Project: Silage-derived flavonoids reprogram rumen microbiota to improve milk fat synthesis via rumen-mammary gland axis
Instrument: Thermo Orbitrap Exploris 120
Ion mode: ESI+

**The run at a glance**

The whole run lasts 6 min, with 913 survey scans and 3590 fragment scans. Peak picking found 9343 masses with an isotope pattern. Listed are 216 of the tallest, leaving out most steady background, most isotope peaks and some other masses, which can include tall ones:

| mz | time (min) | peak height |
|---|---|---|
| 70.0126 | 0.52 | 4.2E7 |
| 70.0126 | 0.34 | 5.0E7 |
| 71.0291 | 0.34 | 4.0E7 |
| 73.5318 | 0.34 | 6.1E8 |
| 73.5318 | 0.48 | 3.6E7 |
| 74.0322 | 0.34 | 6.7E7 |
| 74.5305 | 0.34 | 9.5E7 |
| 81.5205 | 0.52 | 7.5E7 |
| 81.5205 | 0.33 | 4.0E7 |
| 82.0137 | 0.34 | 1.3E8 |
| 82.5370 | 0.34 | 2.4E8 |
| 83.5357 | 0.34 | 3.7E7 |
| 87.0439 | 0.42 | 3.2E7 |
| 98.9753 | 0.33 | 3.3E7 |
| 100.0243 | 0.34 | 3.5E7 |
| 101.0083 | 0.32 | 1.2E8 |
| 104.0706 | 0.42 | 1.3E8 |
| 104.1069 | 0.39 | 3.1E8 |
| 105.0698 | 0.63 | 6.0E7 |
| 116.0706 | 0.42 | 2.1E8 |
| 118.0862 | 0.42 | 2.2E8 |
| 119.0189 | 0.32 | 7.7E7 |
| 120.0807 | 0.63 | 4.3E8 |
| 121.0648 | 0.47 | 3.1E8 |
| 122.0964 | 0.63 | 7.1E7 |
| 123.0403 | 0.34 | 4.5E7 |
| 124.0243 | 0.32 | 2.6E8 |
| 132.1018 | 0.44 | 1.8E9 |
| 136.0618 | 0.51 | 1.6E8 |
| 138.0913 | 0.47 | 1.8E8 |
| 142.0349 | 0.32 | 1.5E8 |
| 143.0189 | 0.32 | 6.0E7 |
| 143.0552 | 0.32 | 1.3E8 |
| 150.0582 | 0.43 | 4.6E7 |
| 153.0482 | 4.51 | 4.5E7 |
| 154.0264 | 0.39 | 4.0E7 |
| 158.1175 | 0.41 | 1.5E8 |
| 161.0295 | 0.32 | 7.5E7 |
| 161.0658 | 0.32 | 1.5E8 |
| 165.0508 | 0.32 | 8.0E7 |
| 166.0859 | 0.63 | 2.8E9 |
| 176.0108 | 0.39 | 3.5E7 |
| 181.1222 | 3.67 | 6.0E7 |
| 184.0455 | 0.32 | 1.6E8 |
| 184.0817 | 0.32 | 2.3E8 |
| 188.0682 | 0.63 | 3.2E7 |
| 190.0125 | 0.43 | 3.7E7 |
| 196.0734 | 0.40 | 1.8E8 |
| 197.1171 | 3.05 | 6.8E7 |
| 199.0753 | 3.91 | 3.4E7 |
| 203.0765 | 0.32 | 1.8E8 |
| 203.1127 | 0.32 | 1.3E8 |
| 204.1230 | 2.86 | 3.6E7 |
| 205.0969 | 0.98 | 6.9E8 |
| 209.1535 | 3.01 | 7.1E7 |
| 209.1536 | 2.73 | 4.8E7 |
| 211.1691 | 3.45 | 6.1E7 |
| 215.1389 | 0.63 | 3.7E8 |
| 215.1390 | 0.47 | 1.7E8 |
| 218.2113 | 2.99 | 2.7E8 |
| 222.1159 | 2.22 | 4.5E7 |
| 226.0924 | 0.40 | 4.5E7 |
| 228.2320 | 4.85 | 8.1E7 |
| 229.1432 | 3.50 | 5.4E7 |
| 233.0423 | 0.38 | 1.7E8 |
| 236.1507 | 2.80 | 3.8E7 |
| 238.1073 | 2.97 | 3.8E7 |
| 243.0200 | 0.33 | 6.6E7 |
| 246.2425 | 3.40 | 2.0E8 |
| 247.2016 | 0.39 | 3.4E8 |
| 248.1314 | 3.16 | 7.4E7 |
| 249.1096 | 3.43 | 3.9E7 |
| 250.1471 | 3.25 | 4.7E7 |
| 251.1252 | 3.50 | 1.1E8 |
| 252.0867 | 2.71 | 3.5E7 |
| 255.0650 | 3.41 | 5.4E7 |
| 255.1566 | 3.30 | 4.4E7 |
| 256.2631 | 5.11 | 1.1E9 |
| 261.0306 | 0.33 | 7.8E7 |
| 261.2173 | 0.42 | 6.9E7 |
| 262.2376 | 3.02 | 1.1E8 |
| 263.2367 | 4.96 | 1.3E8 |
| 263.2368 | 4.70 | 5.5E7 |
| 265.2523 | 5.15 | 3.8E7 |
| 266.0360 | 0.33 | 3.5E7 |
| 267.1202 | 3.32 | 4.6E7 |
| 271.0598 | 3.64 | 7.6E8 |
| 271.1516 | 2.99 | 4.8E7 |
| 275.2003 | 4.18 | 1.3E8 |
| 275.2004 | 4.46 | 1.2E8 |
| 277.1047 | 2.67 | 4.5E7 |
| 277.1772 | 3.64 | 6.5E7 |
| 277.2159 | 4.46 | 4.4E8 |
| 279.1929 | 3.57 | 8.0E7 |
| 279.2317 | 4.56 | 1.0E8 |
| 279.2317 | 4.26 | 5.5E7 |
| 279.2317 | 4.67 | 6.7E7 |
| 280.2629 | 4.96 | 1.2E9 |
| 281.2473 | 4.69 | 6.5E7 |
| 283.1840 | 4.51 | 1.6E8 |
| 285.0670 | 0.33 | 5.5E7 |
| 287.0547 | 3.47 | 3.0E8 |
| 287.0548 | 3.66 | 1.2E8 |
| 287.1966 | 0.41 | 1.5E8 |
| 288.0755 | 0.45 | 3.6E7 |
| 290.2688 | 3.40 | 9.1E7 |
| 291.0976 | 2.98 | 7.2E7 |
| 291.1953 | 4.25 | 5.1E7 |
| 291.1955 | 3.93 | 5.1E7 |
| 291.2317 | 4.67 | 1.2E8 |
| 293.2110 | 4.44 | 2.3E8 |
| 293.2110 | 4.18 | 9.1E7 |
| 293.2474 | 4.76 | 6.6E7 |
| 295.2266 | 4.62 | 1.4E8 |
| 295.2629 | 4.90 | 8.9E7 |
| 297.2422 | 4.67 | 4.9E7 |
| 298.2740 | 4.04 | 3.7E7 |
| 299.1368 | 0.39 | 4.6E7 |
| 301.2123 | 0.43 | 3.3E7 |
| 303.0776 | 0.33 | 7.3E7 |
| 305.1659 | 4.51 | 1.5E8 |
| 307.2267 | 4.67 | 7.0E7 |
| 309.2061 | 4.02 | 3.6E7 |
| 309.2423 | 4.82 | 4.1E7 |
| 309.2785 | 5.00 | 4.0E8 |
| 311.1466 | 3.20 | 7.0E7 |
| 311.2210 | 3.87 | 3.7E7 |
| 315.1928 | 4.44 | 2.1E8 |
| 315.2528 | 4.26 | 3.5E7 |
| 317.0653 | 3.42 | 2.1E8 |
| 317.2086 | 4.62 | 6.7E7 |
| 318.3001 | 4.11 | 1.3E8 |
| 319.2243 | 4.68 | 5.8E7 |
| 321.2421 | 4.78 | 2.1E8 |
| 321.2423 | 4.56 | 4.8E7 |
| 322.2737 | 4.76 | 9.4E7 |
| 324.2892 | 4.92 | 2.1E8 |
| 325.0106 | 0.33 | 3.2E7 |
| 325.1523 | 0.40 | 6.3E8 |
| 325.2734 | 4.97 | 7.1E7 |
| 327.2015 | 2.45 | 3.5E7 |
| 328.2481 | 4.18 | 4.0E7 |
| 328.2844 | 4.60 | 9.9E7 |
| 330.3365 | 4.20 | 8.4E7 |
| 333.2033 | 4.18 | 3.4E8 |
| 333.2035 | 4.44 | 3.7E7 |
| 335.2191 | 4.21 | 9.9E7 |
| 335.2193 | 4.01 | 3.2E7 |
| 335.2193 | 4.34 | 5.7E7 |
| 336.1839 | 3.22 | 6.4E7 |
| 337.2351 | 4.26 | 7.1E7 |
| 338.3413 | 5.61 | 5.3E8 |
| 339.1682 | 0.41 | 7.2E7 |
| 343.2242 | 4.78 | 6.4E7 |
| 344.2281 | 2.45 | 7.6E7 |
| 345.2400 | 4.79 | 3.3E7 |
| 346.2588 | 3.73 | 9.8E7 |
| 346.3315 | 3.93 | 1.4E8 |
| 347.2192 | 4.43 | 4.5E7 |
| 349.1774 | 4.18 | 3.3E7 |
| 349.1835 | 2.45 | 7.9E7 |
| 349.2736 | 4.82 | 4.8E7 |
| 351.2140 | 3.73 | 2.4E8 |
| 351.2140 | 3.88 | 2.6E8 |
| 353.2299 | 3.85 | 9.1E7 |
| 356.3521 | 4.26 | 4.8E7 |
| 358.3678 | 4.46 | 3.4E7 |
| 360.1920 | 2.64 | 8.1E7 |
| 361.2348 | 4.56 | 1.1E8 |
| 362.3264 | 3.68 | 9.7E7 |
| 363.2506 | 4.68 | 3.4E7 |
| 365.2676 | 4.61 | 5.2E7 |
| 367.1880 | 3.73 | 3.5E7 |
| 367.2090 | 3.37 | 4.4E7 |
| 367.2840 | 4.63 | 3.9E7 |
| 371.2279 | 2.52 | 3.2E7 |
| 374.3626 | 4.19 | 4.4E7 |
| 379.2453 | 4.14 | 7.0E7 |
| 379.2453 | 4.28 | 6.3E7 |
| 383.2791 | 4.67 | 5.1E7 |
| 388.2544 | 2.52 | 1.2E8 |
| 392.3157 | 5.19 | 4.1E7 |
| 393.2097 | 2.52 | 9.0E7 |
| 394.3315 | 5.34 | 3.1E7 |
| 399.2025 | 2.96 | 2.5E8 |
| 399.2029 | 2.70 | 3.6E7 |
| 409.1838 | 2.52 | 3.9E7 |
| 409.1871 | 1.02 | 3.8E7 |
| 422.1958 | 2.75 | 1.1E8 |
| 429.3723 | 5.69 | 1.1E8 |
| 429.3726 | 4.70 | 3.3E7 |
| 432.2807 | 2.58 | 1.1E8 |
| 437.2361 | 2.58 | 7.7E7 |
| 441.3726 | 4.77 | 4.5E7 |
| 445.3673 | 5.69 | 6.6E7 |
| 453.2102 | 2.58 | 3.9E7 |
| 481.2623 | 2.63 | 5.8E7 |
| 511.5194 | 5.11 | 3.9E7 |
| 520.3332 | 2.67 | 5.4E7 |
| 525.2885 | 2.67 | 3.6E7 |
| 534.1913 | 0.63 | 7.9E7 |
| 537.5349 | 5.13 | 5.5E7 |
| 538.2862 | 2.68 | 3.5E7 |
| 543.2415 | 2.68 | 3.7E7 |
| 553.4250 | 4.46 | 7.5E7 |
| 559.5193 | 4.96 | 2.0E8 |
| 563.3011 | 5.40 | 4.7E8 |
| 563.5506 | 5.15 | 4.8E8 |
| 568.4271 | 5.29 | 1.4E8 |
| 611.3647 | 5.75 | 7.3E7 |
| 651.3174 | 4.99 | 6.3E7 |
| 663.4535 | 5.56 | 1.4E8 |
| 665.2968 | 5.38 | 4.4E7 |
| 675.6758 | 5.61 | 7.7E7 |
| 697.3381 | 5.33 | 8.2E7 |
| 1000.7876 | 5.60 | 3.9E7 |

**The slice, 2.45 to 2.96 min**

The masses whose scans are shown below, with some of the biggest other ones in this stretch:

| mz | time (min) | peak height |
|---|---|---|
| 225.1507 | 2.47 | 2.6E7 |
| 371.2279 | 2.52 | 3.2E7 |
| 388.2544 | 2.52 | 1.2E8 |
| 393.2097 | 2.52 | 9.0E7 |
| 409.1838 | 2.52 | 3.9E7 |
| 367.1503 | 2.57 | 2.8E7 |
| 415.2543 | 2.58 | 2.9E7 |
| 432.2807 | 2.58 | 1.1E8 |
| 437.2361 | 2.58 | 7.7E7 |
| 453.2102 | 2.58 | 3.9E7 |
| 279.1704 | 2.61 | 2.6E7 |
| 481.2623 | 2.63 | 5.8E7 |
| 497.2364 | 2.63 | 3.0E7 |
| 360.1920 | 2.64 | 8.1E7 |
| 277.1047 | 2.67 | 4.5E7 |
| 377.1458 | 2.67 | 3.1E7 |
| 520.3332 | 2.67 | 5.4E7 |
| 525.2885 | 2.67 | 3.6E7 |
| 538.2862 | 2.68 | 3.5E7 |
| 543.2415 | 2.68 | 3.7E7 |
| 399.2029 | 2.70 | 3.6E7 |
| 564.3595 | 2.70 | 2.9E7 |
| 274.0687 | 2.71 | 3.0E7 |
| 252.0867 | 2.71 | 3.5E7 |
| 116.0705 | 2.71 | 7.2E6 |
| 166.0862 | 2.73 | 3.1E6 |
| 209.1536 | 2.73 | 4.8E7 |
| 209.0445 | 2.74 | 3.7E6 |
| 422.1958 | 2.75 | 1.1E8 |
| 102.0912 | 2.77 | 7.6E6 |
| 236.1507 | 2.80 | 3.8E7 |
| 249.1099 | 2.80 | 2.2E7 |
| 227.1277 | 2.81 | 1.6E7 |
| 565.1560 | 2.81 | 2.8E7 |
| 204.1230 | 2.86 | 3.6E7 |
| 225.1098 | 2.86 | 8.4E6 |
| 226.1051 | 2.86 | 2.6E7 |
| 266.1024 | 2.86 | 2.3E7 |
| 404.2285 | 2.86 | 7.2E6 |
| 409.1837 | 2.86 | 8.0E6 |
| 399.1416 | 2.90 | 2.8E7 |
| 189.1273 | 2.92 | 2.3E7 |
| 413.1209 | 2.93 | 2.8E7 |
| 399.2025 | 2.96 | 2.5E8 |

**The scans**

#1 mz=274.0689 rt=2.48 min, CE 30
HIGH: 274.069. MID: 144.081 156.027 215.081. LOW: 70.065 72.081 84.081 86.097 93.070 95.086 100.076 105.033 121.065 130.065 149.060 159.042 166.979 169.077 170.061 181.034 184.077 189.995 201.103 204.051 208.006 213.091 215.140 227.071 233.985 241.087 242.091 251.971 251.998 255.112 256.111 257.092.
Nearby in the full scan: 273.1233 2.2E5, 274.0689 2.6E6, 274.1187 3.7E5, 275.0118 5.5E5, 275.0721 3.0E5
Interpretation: The ion is C12H13NNaO5+. This scan alone may not settle the call.

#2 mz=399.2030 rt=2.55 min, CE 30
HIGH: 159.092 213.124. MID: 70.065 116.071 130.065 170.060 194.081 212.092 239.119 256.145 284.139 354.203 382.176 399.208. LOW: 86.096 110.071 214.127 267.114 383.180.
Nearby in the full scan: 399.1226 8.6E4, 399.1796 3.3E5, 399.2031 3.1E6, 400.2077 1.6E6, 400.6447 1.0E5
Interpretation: Likely NC(Cc1c[nH]c2ccccc12)C(=O)N1CCCC1C(=O)N1CCCC1C(=O)O or a close isomer (C21H26N4O4, [M+H]+).
Annotated peaks: 70.065: C4H8N+; 86.096: C5H12N+; 110.071: C5H8N3+; 116.071: C5H10NO2+; 130.065: C9H8N+; 159.092: C10H11N2+; 170.060: C11H8NO+; 194.081: C10H12NO3+; 212.092: C10H14NO4+; 213.124: C10H17N2O3+; 239.119: C15H15N2O+; 256.145: C15H18N3O+; 284.139: C16H18N3O2+; 382.176: C21H24N3O4+ loss of NH3; 399.208: precursor

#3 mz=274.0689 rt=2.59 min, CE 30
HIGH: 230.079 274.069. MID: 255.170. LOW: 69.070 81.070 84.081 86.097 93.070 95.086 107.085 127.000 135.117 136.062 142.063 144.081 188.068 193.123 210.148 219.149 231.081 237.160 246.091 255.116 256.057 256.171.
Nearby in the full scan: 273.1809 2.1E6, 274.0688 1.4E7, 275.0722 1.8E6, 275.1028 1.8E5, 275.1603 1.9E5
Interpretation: [M+Na]+ of C12H13NO5; a weak lead is n-carboxyacetyl-d-phenylalanine, O=C(O)CC(=O)NC(Cc1ccccc1)C(=O)O or something close to it.
Possible structures for C12H13NO5 [M+Na]+ (probability): n-carboxyacetyl-d-phenylalanine, O=C(O)CC(=O)NC(Cc1ccccc1)C(=O)O (40%); none of these (60%)
Annotated peaks: 69.070: C5H9+; 81.070: C6H9+; 84.081: C5H10N+; 93.070: C7H9+; 95.086: C7H11+; 107.085: C8H11+; 127.000: C3H4NaO4+; 142.063: C8H9NNa+; 144.081: C10H10N+; 188.068: C9H11NNaO2+ loss of C3H2O3; 230.079: C11H13NNaO3+ loss of CO2; 274.069: precursor

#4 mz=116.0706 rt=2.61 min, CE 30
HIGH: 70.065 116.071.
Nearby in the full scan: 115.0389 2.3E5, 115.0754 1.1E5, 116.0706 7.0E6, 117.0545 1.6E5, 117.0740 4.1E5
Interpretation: [M+H]+ of C5H9NO2; best candidate, uncertain: Proline, O=C(O)C1CCCN1. Class: Carboxylic acids and derivatives.
Possible structures for C5H9NO2 [M+H]+ (probability): Proline, O=C(O)C1CCCN1 (54%); none of these (46%)
Annotated peaks: 70.065: C4H8N+ loss of CH2O2; 116.071: precursor

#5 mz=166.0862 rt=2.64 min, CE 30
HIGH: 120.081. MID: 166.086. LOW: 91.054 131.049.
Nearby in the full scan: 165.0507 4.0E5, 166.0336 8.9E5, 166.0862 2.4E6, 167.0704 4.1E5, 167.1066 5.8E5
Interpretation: [M+H]+ of Phenylalanine (C9H11NO2); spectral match. c1(CC(N)C(=O)O)ccccc1. Compound class: Organic acids and derivatives > Carboxylic acids and derivatives.
Annotated peaks: 120.081: C8H10N+ loss of CH2O2; 131.049: C9H7O+ loss of H2O + NH3; 166.086: precursor

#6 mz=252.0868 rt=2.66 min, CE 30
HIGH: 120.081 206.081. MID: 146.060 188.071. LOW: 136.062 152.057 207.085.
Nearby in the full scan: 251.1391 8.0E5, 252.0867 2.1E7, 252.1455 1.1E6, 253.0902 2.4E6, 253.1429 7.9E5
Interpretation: Elutes with scan 3, and the two masses fit one molecule, C12H13NO5, as [M+Na]+ there and [M+H]+ here. [M+H]+ of C12H13NO5, probably n-carboxyacetyl-d-phenylalanine, O=C(O)CC(=O)NC(Cc1ccccc1)C(=O)O. Class: Carboxylic acids and derivatives.
Possible structures for C12H13NO5 [M+H]+ (probability): n-carboxyacetyl-d-phenylalanine, O=C(O)CC(=O)NC(Cc1ccccc1)C(=O)O (74%); none of these (26%)
Annotated peaks: 120.081: C8H10N+ phenylalanine immonium; 146.060: C9H8NO+; 188.071: C11H10NO2+ loss of CH2O2 + H2O; 206.081: C11H12NO3+ loss of CH2O2

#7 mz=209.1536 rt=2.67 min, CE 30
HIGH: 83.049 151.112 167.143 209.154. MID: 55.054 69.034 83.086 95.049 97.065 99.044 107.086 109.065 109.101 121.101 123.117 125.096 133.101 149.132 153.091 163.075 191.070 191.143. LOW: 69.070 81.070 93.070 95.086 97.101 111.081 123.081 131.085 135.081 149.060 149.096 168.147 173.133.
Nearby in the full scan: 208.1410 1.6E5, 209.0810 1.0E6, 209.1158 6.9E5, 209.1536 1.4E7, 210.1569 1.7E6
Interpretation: The ion is C13H21O2+.
Annotated peaks: 55.054: C4H7+; 69.034: C4H5O+; 69.070: C5H9+; 81.070: C6H9+; 83.049: C5H7O+; 83.086: C6H11+; 93.070: C7H9+; 95.049: C6H7O+; 95.086: C7H11+; 97.065: C6H9O+; 97.101: C7H13+; 99.044: C5H7O2+; 107.086: C8H11+; 109.065: C7H9O+; 109.101: C8H13+; 111.081: C7H11O+ loss of C6H10O; 121.101: C9H13+ loss of C4H8O2; 123.081: C8H11O+ loss of C5H10O; 123.117: C9H15+ loss of C4H6O2; 125.096: C8H13O+ loss of C5H8O; 131.085: C10H11+; 133.101: C10H13+ loss of C3H8O2; 135.081: C9H11O+ loss of C4H10O; 149.096: C10H13O+ loss of C3H8O; 149.132: C11H17+ loss of C2H4O2; 151.112: C10H15O+ loss of C3H6O; 153.091: C9H13O2+ loss of C4H8; 167.143: C11H19O+ loss of C2H2O; 173.133: C13H17+ loss of 2 H2O; 191.143: C13H19O+ loss of H2O; 209.154: precursor

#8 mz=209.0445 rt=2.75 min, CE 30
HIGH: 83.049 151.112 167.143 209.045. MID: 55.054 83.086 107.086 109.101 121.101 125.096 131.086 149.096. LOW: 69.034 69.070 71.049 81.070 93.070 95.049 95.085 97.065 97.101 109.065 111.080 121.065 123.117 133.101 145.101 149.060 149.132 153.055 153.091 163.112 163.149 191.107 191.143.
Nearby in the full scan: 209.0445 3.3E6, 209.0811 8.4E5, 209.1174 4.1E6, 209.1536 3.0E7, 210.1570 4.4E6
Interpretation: Tentative composition C10H9O5+. The call may need more than this one scan. Much of the strong signal is not assigned to this ion. The spectrum may be mixed.

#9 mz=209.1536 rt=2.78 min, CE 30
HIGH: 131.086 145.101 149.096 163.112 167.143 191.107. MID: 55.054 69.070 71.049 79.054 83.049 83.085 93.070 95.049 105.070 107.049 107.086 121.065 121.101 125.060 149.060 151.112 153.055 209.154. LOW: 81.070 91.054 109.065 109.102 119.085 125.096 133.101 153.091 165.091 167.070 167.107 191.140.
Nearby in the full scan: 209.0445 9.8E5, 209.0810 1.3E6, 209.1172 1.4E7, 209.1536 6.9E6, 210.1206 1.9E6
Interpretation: The ion is C13H21O2+.
Annotated peaks: 55.054: C4H7+; 69.070: C5H9+; 71.049: C4H7O+; 79.054: C6H7+; 81.070: C6H9+; 83.049: C5H7O+; 83.085: C6H11+; 91.054: C7H7+; 93.070: C7H9+; 95.049: C6H7O+; 105.070: C8H9+; 107.049: C7H7O+; 107.086: C8H11+; 109.065: C7H9O+; 109.102: C8H13+; 119.085: C9H11+ loss of C4H10O2; 121.065: C8H9O+ loss of C5H12O; 121.101: C9H13+ loss of C4H8O2; 125.060: C7H9O2+ loss of C6H12; 125.096: C8H13O+ loss of C5H8O; 131.086: C10H11+; 133.101: C10H13+ loss of C3H8O2; 145.101: C11H13+; 149.096: C10H13O+ loss of C3H8O; 151.112: C10H15O+ loss of C3H6O; 153.091: C9H13O2+ loss of C4H8; 163.112: C11H15O+ loss of C2H6O; 165.091: C10H13O2+ loss of C3H8; 167.107: C10H15O2+ loss of C3H6; 167.143: C11H19O+ loss of C2H2O; 209.154: precursor

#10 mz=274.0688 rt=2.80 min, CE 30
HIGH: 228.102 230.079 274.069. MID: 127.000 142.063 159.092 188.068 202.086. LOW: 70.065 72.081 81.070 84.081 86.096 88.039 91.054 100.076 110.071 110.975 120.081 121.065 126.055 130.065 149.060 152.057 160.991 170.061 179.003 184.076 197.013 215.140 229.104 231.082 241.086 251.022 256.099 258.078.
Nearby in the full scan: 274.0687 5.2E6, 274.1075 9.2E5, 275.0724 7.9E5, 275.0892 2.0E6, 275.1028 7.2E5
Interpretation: Appears at about the same time as scan 6, and the two masses fit one molecule, C12H13NO5, as [M+H]+ there and [M+Na]+ here. So this ion is probably C12H13NNaO5+.
Annotated peaks: 70.065: C4H8N+; 72.081: C4H10N+; 81.070: C6H9+; 84.081: C5H10N+; 88.039: C3H6NO2+; 91.054: C7H7+; 100.076: C5H10NO+; 120.081: C8H10N+; 121.065: C8H9O+; 126.055: C6H8NO2+; 127.000: C3H4NaO4+; 130.065: C9H8N+; 142.063: C8H9NNa+; 149.060: C9H9O2+; 170.061: C11H8NO+; 188.068: C9H11NNaO2+ loss of C3H2O3; 230.079: C11H13NNaO3+ loss of CO2; 274.069: precursor

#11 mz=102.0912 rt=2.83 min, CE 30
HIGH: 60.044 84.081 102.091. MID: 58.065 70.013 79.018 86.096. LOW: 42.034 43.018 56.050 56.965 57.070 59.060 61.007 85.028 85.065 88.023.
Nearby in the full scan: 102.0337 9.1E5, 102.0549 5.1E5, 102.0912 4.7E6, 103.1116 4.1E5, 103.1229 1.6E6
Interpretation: The ion is C5H12NO+.
Annotated peaks: 42.034: C2H4N+ loss of C3H8O; 43.018: C2H3O+ loss of C3H9N; 56.050: C3H6N+ loss of C2H6O; 57.070: C4H9+ loss of CH3NO; 58.065: C3H8N+ loss of C2H4O; 60.044: C2H6NO+ loss of C3H6; 84.081: C5H10N+ loss of H2O; 85.065: C5H9O+ loss of NH3; 102.091: precursor

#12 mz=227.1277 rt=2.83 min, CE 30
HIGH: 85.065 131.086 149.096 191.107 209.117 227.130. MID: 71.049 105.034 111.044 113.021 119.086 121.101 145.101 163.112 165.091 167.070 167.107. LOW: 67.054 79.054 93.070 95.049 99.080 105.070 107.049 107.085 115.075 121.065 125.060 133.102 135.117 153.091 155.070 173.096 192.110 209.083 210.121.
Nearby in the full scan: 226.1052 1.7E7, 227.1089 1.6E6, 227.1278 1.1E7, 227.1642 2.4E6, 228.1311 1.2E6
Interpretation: [M+H]+ of C12H18O4. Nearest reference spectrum 12-hydroxyjasmonic acid, O=C(O)CC1CCC(=O)C1CC=CCCO; the fit is partial, so an isomer is as likely.
Annotated peaks: 67.054: C5H7+; 71.049: C4H7O+; 79.054: C6H7+; 85.065: C5H9O+; 93.070: C7H9+; 105.070: C8H9+; 111.044: C6H7O2+; 119.086: C9H11+; 125.060: C7H9O2+; 131.086: C10H11+; 145.101: C11H13+; 149.096: C10H13O+ loss of C2H6O3; 163.112: C11H15O+ loss of CH2O2 + H2O; 165.091: C10H13O2+ loss of C2H6O2; 167.107: C10H15O2+ loss of C2H4O2; 173.096: C12H13O+ loss of 3 H2O; 191.107: C12H15O2+ loss of 2 H2O; 209.117: C12H17O3+ loss of H2O; 227.130: precursor

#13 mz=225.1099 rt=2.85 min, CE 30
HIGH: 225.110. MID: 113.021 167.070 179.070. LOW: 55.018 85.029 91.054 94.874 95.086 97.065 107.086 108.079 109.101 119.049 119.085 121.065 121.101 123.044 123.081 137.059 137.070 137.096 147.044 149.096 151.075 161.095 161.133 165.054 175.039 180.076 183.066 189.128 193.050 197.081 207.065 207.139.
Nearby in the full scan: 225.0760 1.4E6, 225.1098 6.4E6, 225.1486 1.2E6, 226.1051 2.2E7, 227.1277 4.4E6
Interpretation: Small ions: 109.101 C8H13+, 97.065 C6H9O+, 95.086 C7H11+.

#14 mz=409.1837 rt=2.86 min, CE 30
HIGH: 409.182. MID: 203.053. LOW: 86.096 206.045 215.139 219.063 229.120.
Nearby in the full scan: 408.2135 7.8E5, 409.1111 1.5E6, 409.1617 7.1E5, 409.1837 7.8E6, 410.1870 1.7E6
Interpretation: Likely formula C19H30O8 ([M+Na]+, ion C19H30NaO8+).
Annotated peaks: 203.053: C6H12NaO6+; 219.063: C10H12NaO4+; 229.120: C13H18NaO2+; 409.182: precursor

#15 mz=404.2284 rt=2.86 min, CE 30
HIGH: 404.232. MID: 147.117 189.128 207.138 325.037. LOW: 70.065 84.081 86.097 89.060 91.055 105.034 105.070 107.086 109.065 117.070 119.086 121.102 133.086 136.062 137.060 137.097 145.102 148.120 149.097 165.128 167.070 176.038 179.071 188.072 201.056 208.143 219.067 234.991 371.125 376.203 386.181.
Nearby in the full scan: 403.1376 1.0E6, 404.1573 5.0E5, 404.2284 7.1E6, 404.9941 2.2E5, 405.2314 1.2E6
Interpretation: Comes out with scan 14, and together they fit one molecule, C19H30O8, as [M+Na]+ there and [M+NH4]+ here. Going by this scan only: Ranked ion formulas (unconfirmed): C19H34NO8+ 0.52. Assuming C19H34NO8+: assigned product ions: 207.138 C13H19O2+, 189.128 C13H17O+, 188.072 C11H10NO2+, 179.071 C10H11O3+, 167.070 C9H11O3+, 165.128 C11H17O+, 149.097 C10H13O+, 147.117 C11H15+, 145.102 C11H13+, 137.097 C9H13O+, 137.060 C8H9O2+, 133.086 C6H13O3+, 121.102 C9H13+, 119.086 C9H11+, 117.070 C9H9+, 109.065 C7H9O+, 107.086 C8H11+, 105.070 C8H9+, 105.034 C7H5O+, 91.055 C7H7+, 89.060 C4H9O2+.

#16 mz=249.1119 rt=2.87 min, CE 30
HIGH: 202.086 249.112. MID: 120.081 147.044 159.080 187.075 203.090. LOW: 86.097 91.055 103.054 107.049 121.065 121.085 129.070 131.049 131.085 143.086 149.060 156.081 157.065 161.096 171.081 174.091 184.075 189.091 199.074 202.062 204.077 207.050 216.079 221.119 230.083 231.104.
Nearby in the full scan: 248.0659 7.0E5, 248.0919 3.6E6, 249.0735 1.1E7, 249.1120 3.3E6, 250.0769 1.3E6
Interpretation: Comes out with scan 12, and together they fit one molecule, C12H18O4, as [M+H]+ there and [M+Na]+ here. Going by this scan only: Small ions: 131.085 C10H11+, 129.070 C10H9+, 120.081 C8H10N+, 107.049 C7H7O+, 103.054 C8H7+, 91.055 C7H7+. Often a marker: 120.081 (phenylalanine immonium); isomers are possible. The spectrum may be mixed.

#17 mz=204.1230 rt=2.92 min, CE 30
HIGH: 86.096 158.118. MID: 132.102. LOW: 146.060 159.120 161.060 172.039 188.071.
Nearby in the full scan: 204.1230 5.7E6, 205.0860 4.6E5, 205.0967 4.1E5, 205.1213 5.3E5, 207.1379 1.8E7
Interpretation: The ion is C9H18NO4+. Class: Carboxylic acids and derivatives.
Annotated peaks: 86.096: C5H12N+; 132.102: C6H14NO2+ loss of C3H4O2; 158.118: C8H16NO2+ loss of CH2O2

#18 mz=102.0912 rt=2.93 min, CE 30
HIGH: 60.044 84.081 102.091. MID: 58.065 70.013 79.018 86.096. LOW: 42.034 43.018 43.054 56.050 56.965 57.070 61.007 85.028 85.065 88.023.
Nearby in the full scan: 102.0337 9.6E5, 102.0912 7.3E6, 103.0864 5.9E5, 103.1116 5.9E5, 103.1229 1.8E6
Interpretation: The ion is C5H12NO+.
Annotated peaks: 42.034: C2H4N+ loss of C3H8O; 43.018: C2H3O+ loss of C3H9N; 43.054: C3H7+ loss of C2H5NO; 56.050: C3H6N+ loss of C2H6O; 57.070: C4H9+ loss of CH3NO; 58.065: C3H8N+ loss of C2H4O; 60.044: C2H6NO+ loss of C3H6; 84.081: C5H10N+ loss of H2O; 85.065: C5H9O+ loss of NH3; 102.091: precursor

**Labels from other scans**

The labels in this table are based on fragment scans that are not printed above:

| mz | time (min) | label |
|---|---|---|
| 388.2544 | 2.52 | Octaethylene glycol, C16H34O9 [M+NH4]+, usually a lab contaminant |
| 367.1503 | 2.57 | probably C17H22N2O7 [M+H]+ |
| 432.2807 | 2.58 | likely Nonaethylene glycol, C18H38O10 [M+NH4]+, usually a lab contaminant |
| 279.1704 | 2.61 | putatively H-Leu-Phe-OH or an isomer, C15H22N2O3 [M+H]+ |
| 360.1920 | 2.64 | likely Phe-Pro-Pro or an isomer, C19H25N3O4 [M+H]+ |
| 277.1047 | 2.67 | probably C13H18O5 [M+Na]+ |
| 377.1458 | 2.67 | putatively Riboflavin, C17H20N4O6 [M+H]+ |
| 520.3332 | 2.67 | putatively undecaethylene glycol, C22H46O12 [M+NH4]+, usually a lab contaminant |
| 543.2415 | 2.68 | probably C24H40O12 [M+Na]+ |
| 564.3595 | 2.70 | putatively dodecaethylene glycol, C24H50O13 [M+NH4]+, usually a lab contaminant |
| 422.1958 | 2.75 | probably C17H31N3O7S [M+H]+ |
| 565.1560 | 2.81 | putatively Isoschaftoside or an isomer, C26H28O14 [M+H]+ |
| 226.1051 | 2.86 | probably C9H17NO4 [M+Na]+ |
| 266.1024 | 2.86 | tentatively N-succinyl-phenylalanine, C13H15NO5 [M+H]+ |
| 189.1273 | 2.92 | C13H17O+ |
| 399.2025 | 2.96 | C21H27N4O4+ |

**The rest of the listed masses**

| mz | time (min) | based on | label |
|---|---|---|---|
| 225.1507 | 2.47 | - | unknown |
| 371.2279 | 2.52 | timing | probably [M+H]+ of the molecule that gives 388.2544 (Octaethylene glycol), usually a lab contaminant |
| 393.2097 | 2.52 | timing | probably [M+Na]+ of the molecule that gives 388.2544 (Octaethylene glycol), usually a lab contaminant |
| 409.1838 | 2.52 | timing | probably [M+K]+ of the molecule that gives 388.2544 (Octaethylene glycol), usually a lab contaminant |
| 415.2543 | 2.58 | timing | probably [M+H]+ of the molecule that gives 432.2807 (likely Nonaethylene glycol), usually a lab contaminant |
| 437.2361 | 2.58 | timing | probably [M+Na]+ of the molecule that gives 432.2807 (likely Nonaethylene glycol), usually a lab contaminant |
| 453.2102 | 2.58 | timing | probably [M+K]+ of the molecule that gives 432.2807 (likely Nonaethylene glycol), usually a lab contaminant |
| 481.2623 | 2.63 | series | probably a PEG-type polymer or detergent, in a series 44.026 Da apart in neutral mass |
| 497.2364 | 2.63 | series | probably a PEG-type polymer or detergent, in a series 44.026 Da apart in neutral mass |
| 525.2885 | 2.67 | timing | probably [M+Na]+ of the molecule that gives 520.3332 (putatively undecaethylene glycol), usually a lab contaminant |
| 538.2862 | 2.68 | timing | probably [M+NH4]+ of the molecule that gives 543.2415 (C24H40O12) |
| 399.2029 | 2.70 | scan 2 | likely NC(Cc1c[nH]c2ccccc12)C(=O)N1CCCC1C(=O)N1CCCC1C(=O)O or an isomer, C21H26N4O4 [M+H]+ |
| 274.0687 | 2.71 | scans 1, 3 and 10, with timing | probably [M+Na]+ of the molecule that gives 252.0867 (likely n-carboxyacetyl-d-phenylalanine) |
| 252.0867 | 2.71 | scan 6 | likely n-carboxyacetyl-d-phenylalanine, C12H13NO5 [M+H]+ |
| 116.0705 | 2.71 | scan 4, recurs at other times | tentatively Proline, C5H9NO2 [M+H]+ (perhaps background, or a peak's tail) |
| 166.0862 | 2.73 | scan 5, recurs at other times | putatively Phenylalanine, C9H11NO2 [M+H]+ (perhaps background, or a peak's tail) |
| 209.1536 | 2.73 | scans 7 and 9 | C13H21O2+ |
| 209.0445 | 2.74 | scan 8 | tentatively C10H9O5+ (the spectrum may be mixed) |
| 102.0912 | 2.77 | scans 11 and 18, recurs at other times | C5H12NO+ (perhaps background, or a peak's tail) |
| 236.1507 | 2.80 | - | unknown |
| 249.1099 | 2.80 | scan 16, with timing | probably [M+Na]+ of the molecule that gives 227.1277 (tentatively 12-hydroxyjasmonic acid or an isomer) |
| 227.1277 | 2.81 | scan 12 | tentatively 12-hydroxyjasmonic acid or an isomer, C12H18O4 [M+H]+ |
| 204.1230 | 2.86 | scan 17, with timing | probably [M+H]+ of the molecule that gives 226.1051 (C9H17NO4) |
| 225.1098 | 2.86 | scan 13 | unknown |
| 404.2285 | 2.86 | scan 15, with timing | probably [M+NH4]+ of the molecule that gives 409.1837 (C19H30O8) |
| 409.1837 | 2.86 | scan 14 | probably C19H30O8 [M+Na]+ |
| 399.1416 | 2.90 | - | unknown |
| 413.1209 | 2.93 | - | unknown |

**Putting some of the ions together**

- At 2.52 min, 4 masses probably come from one molecule, Octaethylene glycol (C16H34O9), usually a lab contaminant: 388.2544 [M+NH4]+, 371.2279 [M+H]+, 393.2097 [M+Na]+ and 409.1838 [M+K]+.
- At 2.58 min, 4 masses probably come from one molecule, likely Nonaethylene glycol (C18H38O10), usually a lab contaminant: 432.2807 [M+NH4]+, 415.2543 [M+H]+, 437.2361 [M+Na]+ and 453.2102 [M+K]+.
- At 2.67 min, 2 masses probably come from one molecule, putatively undecaethylene glycol (C22H46O12), usually a lab contaminant: 520.3332 [M+NH4]+ and 525.2885 [M+Na]+.
- At 2.68 min, 2 masses probably come from one molecule, C24H40O12: 543.2415 [M+Na]+ and 538.2862 [M+NH4]+.
- At 2.71 min, 2 masses probably come from one molecule, likely n-carboxyacetyl-d-phenylalanine (C12H13NO5): 252.0867 [M+H]+ and 274.0687 [M+Na]+.
- At 2.81 min, 2 masses probably come from one molecule, tentatively 12-hydroxyjasmonic acid or an isomer (C12H18O4): 227.1277 [M+H]+ and 249.1099 [M+Na]+.
- At 2.86 min, 2 masses probably come from one molecule, C19H30O8: 409.1837 [M+Na]+ and 404.2285 [M+NH4]+.
- At 2.86 min, 2 masses probably come from one molecule, C9H17NO4: 226.1051 [M+Na]+ and 204.1230 [M+H]+.